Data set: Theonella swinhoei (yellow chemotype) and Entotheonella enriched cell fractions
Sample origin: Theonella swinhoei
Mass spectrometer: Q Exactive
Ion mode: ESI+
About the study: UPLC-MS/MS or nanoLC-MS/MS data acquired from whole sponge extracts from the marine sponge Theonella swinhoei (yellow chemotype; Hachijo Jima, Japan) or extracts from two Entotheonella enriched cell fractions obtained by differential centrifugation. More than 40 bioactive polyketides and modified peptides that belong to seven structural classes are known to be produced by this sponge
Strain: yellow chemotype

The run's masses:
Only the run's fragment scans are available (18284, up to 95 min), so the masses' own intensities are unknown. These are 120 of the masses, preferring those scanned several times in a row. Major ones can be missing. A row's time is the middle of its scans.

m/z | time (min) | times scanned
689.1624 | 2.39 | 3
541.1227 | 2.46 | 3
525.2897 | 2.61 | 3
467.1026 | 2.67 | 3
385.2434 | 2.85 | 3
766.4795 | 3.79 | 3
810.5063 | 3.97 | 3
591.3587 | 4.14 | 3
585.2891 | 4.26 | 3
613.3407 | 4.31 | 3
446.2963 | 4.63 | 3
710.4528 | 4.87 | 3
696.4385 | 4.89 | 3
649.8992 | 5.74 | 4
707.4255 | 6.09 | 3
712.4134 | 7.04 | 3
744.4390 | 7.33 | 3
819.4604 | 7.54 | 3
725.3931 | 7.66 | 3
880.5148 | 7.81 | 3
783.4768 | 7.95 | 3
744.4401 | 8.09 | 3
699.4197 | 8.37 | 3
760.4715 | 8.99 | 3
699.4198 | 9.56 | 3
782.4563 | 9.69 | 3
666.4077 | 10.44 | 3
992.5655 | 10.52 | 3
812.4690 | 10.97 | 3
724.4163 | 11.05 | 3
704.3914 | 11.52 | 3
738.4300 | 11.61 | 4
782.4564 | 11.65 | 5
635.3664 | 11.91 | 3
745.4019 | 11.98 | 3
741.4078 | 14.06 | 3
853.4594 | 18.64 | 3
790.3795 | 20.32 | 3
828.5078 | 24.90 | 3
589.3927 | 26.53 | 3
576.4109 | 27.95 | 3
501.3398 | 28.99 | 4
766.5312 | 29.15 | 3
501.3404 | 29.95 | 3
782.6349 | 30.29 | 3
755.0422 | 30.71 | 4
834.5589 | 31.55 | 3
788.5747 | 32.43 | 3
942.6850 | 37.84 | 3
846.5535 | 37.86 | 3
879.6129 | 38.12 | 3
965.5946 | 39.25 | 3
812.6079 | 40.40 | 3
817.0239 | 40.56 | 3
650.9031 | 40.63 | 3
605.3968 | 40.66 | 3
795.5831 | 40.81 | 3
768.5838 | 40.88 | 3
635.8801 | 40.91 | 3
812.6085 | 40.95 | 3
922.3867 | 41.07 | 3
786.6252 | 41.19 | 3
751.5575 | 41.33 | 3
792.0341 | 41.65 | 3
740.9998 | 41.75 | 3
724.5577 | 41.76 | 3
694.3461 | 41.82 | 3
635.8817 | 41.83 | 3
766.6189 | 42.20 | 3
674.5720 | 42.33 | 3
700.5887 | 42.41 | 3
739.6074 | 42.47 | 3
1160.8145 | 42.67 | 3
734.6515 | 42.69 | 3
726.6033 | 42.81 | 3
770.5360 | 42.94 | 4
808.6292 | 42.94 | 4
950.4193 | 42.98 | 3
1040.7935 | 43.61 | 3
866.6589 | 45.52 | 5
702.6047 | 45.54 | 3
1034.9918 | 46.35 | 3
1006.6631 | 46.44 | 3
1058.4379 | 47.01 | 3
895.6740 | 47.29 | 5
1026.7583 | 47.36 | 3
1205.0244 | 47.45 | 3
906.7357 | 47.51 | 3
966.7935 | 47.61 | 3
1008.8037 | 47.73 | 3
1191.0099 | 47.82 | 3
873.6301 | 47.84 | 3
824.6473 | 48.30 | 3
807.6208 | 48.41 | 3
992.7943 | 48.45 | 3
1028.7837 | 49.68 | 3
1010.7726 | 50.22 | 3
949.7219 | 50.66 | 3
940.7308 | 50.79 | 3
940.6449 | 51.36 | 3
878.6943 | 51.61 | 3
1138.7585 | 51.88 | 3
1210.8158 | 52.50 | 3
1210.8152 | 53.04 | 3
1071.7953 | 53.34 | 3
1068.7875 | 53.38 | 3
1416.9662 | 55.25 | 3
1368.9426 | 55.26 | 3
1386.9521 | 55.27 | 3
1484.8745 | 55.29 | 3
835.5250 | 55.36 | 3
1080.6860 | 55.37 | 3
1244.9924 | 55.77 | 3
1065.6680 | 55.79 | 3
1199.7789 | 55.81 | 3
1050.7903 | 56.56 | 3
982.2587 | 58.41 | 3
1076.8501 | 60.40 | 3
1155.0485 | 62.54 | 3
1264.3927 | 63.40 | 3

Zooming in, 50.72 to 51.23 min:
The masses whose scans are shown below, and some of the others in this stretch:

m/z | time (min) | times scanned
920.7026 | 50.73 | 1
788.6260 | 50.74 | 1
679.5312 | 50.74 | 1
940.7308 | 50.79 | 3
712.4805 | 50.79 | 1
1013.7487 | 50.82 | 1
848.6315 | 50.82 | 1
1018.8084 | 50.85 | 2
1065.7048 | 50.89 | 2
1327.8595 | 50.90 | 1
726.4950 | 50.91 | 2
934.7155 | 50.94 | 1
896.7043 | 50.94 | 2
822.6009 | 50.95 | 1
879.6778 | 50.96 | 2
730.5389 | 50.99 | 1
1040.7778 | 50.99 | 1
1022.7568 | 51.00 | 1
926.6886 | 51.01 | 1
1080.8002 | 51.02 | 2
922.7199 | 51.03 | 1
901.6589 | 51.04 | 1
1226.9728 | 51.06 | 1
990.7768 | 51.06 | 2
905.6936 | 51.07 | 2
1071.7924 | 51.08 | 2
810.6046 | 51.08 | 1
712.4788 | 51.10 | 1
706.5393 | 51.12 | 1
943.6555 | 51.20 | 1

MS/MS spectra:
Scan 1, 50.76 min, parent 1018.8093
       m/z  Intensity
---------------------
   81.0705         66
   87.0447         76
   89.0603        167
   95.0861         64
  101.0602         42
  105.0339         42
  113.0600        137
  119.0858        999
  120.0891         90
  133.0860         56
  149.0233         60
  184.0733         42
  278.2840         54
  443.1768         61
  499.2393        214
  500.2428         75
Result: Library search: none. Formula: undetermined. Fragments with one fitting formula: 89.0603 C4H9O2+, 87.0447 C4H7O2+, 81.0705 C6H9+. Possible markers: 89.0603 (polyethylene glycol unit).

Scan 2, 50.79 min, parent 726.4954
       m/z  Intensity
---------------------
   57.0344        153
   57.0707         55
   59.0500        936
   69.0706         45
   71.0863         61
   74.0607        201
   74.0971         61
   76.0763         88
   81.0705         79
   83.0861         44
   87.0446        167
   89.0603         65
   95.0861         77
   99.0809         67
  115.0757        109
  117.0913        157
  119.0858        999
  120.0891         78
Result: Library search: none. Tentative formulas, best first: C43H68NO8+, score 0.10. Fragments with one fitting formula: 87.0446 C4H7O2+, 76.0763 C3H10NO+, 74.0607 C3H8NO+, 59.0500 C3H7O+, 57.0344 C3H5O+.

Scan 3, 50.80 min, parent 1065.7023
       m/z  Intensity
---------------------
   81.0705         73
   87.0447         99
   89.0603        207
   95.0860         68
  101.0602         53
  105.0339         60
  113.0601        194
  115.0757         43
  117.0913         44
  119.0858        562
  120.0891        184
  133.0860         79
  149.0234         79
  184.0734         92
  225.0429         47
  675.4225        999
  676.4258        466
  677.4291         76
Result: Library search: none. Formula: undetermined. Fragments with one fitting formula: 89.0603 C4H9O2+, 87.0447 C4H7O2+, 81.0705 C6H9+. Possible markers: 89.0603 (polyethylene glycol unit).

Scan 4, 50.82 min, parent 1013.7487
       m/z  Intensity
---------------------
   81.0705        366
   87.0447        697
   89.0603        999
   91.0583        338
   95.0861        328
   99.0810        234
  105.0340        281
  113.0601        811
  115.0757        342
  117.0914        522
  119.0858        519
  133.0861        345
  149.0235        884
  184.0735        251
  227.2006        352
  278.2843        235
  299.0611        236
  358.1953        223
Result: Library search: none. Formula: undetermined. Fragments with one fitting formula: 89.0603 C4H9O2+, 87.0447 C4H7O2+, 81.0705 C6H9+. Possible markers: 89.0603 (polyethylene glycol unit).

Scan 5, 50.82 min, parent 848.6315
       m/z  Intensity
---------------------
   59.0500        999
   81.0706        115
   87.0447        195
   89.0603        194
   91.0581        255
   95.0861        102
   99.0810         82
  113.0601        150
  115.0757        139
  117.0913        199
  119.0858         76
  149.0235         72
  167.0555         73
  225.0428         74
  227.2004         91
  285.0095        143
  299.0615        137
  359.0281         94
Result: Assigned ions: 285.0095 C7H9O12+, 117.0913 C6H13O2+, 113.0601 C6H9O2+, 89.0603 C4H9O2+, 87.0447 C4H7O2+, 59.0500 C3H7O+. Likely formula C42H86O15 ([M+NH4]+, ion C42H90NO15+).
Possible structures for C42H86O15 [M+NH4]+ (probability): CC(O)COC(C)COC(C)COC(C)COC(C)COC(C)COC(C)COC(C)COC(C)COC(C)COC(C)COC(C)COC(C)COC(C)CO, p=10% | something else, p=90%

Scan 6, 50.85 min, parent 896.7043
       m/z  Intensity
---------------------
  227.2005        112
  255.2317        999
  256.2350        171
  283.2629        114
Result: Fragments: 283.2629 C18H35O2+, 255.2317 C16H31O2+, 227.2005 C14H27O2+. [M+NH4]+ of C48H94O13; a weak lead is CCCCCCCCCCCCCCCC(=O)OCCOCCOCCOCCOCCOCCOCCOCCOCCOCCOC(=O)CCCCCCCCCCC or something close to it. Likely class: Glycerolipids.

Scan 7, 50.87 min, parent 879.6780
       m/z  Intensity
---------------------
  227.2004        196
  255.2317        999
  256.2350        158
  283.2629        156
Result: Comes out with scan 6, and the two masses fit one molecule, C48H94O13, as [M+NH4]+ there and [M+H]+ here. That would make the ion C48H95O13+.

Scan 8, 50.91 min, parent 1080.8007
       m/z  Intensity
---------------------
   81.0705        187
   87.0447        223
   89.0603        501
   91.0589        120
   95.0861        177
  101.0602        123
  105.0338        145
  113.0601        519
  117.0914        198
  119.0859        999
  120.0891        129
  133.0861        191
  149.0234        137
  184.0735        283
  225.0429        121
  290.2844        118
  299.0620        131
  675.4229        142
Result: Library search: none. Formula: undetermined. Fragments with one fitting formula: 89.0603 C4H9O2+, 87.0447 C4H7O2+, 81.0705 C6H9+. Possible markers: 89.0603 (polyethylene glycol unit).

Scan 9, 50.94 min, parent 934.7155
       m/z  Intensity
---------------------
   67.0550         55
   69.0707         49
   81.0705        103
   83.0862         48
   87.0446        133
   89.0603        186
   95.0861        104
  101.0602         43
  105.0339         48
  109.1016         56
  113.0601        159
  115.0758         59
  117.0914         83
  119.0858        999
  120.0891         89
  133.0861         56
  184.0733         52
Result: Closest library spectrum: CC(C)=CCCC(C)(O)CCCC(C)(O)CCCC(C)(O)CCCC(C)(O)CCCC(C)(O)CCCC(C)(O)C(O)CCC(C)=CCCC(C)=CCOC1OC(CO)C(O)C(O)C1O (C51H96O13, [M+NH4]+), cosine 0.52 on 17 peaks; too weak to name it. Formula: undetermined. Fragments with one fitting formula: 89.0603 C4H9O2+, 87.0446 C4H7O2+, 81.0705 C6H9+, 67.0550 C5H7+. Possible markers: 89.0603 (polyethylene glycol unit).

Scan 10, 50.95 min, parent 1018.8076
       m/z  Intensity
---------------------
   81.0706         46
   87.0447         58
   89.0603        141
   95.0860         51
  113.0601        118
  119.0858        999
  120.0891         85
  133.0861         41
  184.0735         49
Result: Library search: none. Formula: undetermined. Fragments with one fitting formula: 89.0603 C4H9O2+, 87.0447 C4H7O2+.

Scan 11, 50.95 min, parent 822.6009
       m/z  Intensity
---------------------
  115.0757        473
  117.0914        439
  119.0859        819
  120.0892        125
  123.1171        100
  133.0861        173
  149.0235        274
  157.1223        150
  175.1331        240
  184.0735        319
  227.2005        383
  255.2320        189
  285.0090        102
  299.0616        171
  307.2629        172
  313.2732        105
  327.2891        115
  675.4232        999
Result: Fragment formulas: 119.0859 C9H11+, 115.0757 C6H11O2+. Tentative composition C47H85NO8P+.

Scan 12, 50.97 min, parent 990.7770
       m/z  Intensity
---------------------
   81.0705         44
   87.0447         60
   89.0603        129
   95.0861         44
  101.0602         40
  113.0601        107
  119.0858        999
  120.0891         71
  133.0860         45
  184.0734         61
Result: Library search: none. Formula: undetermined. Fragments with one fitting formula: 89.0603 C4H9O2+, 87.0447 C4H7O2+.

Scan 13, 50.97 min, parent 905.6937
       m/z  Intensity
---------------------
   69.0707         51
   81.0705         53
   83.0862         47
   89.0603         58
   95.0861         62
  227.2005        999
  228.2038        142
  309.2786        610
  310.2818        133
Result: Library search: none. Formula: undetermined. Fragments with one fitting formula: 89.0603 C4H9O2+, 81.0705 C6H9+, 69.0707 C5H9+.

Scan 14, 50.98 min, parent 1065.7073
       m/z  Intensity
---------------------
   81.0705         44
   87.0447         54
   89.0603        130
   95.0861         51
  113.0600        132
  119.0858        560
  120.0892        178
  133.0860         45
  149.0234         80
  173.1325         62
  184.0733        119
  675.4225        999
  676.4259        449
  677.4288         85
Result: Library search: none. Formula: undetermined. Fragments with one fitting formula: 89.0603 C4H9O2+, 87.0447 C4H7O2+.

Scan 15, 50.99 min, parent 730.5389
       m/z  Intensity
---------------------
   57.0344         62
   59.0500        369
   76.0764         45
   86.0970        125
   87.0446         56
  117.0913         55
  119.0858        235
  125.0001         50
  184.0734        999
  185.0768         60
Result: Peaks explained: 184.0734 C5H15NO4P+, 119.0858 C9H11+, 59.0500 C3H7O+. [M+H]+ of PC 32:2, C40H76NO8P (rule-based lipid annotation).

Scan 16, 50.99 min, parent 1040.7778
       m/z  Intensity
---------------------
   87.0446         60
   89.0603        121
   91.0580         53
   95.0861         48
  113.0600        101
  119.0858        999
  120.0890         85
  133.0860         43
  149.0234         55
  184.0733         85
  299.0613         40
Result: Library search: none. Formula: undetermined. Fragments with one fitting formula: 89.0603 C4H9O2+, 87.0446 C4H7O2+.

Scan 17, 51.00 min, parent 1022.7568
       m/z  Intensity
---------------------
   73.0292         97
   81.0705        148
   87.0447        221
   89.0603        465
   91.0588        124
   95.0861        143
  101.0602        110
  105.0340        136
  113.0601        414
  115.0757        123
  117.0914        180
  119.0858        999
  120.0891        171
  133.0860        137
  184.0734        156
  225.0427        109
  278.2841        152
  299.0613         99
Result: Tentative composition C51H108NO18+. This spectrum alone may not be enough to confirm it.

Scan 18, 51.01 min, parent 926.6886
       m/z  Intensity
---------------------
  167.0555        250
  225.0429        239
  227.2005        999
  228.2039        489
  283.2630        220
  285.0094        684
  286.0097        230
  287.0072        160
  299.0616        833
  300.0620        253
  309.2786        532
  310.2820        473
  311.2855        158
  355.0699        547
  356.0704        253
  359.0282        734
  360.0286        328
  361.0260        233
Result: Likely siloxane background ion.

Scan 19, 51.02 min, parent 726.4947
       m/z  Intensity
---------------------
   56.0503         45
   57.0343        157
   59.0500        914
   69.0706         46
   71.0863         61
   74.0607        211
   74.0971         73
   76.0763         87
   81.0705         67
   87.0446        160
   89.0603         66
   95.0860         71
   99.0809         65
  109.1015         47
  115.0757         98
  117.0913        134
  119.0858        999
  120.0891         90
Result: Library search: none. Tentative formulas, best first: C43H68NO8+, score 0.10. Fragments with one fitting formula: 87.0446 C4H7O2+, 76.0763 C3H10NO+, 74.0607 C3H8NO+, 59.0500 C3H7O+, 57.0343 C3H5O+.

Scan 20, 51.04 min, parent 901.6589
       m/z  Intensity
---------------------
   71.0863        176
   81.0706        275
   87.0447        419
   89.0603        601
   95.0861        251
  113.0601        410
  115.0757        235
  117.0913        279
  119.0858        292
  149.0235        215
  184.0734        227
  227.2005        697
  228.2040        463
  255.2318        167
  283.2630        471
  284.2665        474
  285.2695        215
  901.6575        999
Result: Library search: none. Formula: undetermined. Fragments with one fitting formula: 89.0603 C4H9O2+, 87.0447 C4H7O2+, 81.0706 C6H9+, 71.0863 C5H11+. Possible markers: 89.0603 (polyethylene glycol unit).

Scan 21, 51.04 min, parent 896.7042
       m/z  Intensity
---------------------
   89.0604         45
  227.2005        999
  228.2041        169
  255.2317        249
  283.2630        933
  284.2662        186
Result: Peaks explained: 283.2630 C18H35O2+, 255.2317 C16H31O2+, 227.2005 C14H27O2+. [M+NH4]+ of C48H94O13; a weak lead is CCCCCCCCCCCCCCCC(=O)OCCOCCOCCOCCOCCOCCOCCOCCOCCOCCOC(=O)CCCCCCCCCCC or something close to it. Likely class: Glycerolipids.

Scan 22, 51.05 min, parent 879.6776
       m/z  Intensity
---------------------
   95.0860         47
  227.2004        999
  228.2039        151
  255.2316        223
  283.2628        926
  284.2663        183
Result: This mass peaks at the same time as that of scan 6, and together they fit one molecule, C48H94O13, as [M+NH4]+ there and [M+H]+ here. That would make the ion C48H95O13+.

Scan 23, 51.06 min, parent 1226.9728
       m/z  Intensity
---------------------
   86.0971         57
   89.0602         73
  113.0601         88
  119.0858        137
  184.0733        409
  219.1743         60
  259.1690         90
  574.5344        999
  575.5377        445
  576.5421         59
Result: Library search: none. Formula: undetermined. Fragments with one fitting formula: 89.0602 C4H9O2+, 86.0971 C5H12N+.

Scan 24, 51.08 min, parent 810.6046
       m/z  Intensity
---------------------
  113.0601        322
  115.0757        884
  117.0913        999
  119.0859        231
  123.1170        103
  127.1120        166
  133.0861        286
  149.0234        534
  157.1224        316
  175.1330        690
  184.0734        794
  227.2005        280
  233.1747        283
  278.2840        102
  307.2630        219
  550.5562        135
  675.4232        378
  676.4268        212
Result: Fragments: 117.0913 C6H13O2+, 115.0757 C6H11O2+. phosphatidylcholine; PC 38:4; C46H84NO8P; [M+H]+.

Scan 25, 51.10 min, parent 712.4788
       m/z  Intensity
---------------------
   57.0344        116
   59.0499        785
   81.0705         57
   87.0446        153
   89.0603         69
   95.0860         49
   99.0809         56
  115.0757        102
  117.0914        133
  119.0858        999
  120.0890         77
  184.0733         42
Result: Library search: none. Tentative formulas, best first: C42H66NO8+, score 0.09. Fragments with one fitting formula: 89.0603 C4H9O2+, 87.0446 C4H7O2+, 81.0705 C6H9+, 59.0499 C3H7O+, 57.0344 C3H5O+.

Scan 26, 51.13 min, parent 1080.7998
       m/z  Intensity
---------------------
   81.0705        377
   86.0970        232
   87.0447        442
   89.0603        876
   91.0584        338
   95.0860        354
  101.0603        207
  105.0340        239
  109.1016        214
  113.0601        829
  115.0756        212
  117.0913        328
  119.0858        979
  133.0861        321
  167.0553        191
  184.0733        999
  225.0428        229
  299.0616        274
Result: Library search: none. Formula: undetermined. Fragments with one fitting formula: 89.0603 C4H9O2+, 87.0447 C4H7O2+, 86.0970 C5H12N+, 81.0705 C6H9+. Possible markers: 89.0603 (polyethylene glycol unit).

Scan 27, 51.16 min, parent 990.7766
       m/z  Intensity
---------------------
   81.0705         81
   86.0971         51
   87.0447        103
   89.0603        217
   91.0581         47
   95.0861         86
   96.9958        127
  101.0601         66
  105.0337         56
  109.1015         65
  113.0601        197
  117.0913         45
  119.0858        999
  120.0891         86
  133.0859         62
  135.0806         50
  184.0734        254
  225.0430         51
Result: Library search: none. Formula: undetermined. Fragments with one fitting formula: 89.0603 C4H9O2+, 87.0447 C4H7O2+, 86.0971 C5H12N+, 81.0705 C6H9+. Possible markers: 89.0603 (polyethylene glycol unit).

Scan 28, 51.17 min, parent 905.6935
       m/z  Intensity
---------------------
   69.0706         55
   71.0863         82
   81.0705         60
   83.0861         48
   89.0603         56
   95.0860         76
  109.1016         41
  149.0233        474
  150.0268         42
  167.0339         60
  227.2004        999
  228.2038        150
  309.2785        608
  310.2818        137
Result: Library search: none. Formula: undetermined. Fragments with one fitting formula: 89.0603 C4H9O2+, 81.0705 C6H9+, 71.0863 C5H11+, 69.0706 C5H9+.

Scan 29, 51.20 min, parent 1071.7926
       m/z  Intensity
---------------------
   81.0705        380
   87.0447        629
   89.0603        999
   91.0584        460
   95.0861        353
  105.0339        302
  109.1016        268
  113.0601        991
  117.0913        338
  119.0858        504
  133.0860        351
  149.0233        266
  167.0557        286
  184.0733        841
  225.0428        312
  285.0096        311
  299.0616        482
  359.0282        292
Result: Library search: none. Formula: undetermined. Fragments with one fitting formula: 89.0603 C4H9O2+, 87.0447 C4H7O2+, 81.0705 C6H9+. Possible markers: 89.0603 (polyethylene glycol unit).

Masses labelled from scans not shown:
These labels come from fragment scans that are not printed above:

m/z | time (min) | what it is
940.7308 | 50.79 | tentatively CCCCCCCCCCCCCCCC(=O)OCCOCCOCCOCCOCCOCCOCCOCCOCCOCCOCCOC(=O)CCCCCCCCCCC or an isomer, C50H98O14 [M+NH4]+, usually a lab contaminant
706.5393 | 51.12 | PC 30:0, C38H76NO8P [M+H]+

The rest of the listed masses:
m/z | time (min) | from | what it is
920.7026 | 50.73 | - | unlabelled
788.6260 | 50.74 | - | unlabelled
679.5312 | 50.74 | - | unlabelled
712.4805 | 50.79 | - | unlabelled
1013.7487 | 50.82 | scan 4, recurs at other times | unlabelled (perhaps background, or a peak's tail)
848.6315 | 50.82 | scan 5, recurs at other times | probably C42H86O15 [M+NH4]+ (perhaps background, or a peak's tail)
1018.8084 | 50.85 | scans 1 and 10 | unlabelled
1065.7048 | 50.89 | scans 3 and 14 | unlabelled
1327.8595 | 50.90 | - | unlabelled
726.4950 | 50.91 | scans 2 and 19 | unlabelled
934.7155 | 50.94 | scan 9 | unlabelled
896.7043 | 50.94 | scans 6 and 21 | tentatively CCCCCCCCCCCCCCCC(=O)OCCOCCOCCOCCOCCOCCOCCOCCOCCOCCOC(=O)CCCCCCCCCCC or an isomer, C48H94O13 [M+NH4]+, usually a lab contaminant
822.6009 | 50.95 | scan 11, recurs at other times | tentatively C47H85NO8P+ (perhaps background, or a peak's tail)
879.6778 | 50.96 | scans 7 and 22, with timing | probably [M+H]+ of the molecule that gives 896.7043 (C48H94O13), usually a lab contaminant
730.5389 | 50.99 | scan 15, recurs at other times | PC 32:2, C40H76NO8P [M+H]+ (perhaps background, or a peak's tail)
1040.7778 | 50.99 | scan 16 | unlabelled
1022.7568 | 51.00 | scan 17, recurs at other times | tentatively C51H108NO18+ (perhaps background, or a peak's tail)
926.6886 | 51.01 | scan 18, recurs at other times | probably a siloxane background ion (perhaps background, or a peak's tail)
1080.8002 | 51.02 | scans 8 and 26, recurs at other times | unlabelled (perhaps background, or a peak's tail)
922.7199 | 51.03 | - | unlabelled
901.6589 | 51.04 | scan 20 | unlabelled
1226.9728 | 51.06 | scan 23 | unlabelled
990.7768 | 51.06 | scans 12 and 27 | unlabelled
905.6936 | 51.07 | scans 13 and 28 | unlabelled
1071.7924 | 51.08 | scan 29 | unlabelled
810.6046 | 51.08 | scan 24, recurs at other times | PC 38:4, C46H84NO8P [M+H]+ (perhaps background, or a peak's tail)
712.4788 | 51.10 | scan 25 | unlabelled
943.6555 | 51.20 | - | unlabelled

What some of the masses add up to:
- At 50.94 min, 2 masses probably come from one molecule, tentatively CCCCCCCCCCCCCCCC(=O)OCCOCCOCCOCCOCCOCCOCCOCCOCCOCCOC(=O)CCCCCCCCCCC or an isomer (C48H94O13), usually a lab contaminant: 896.7043 [M+NH4]+ and 879.6778 [M+H]+.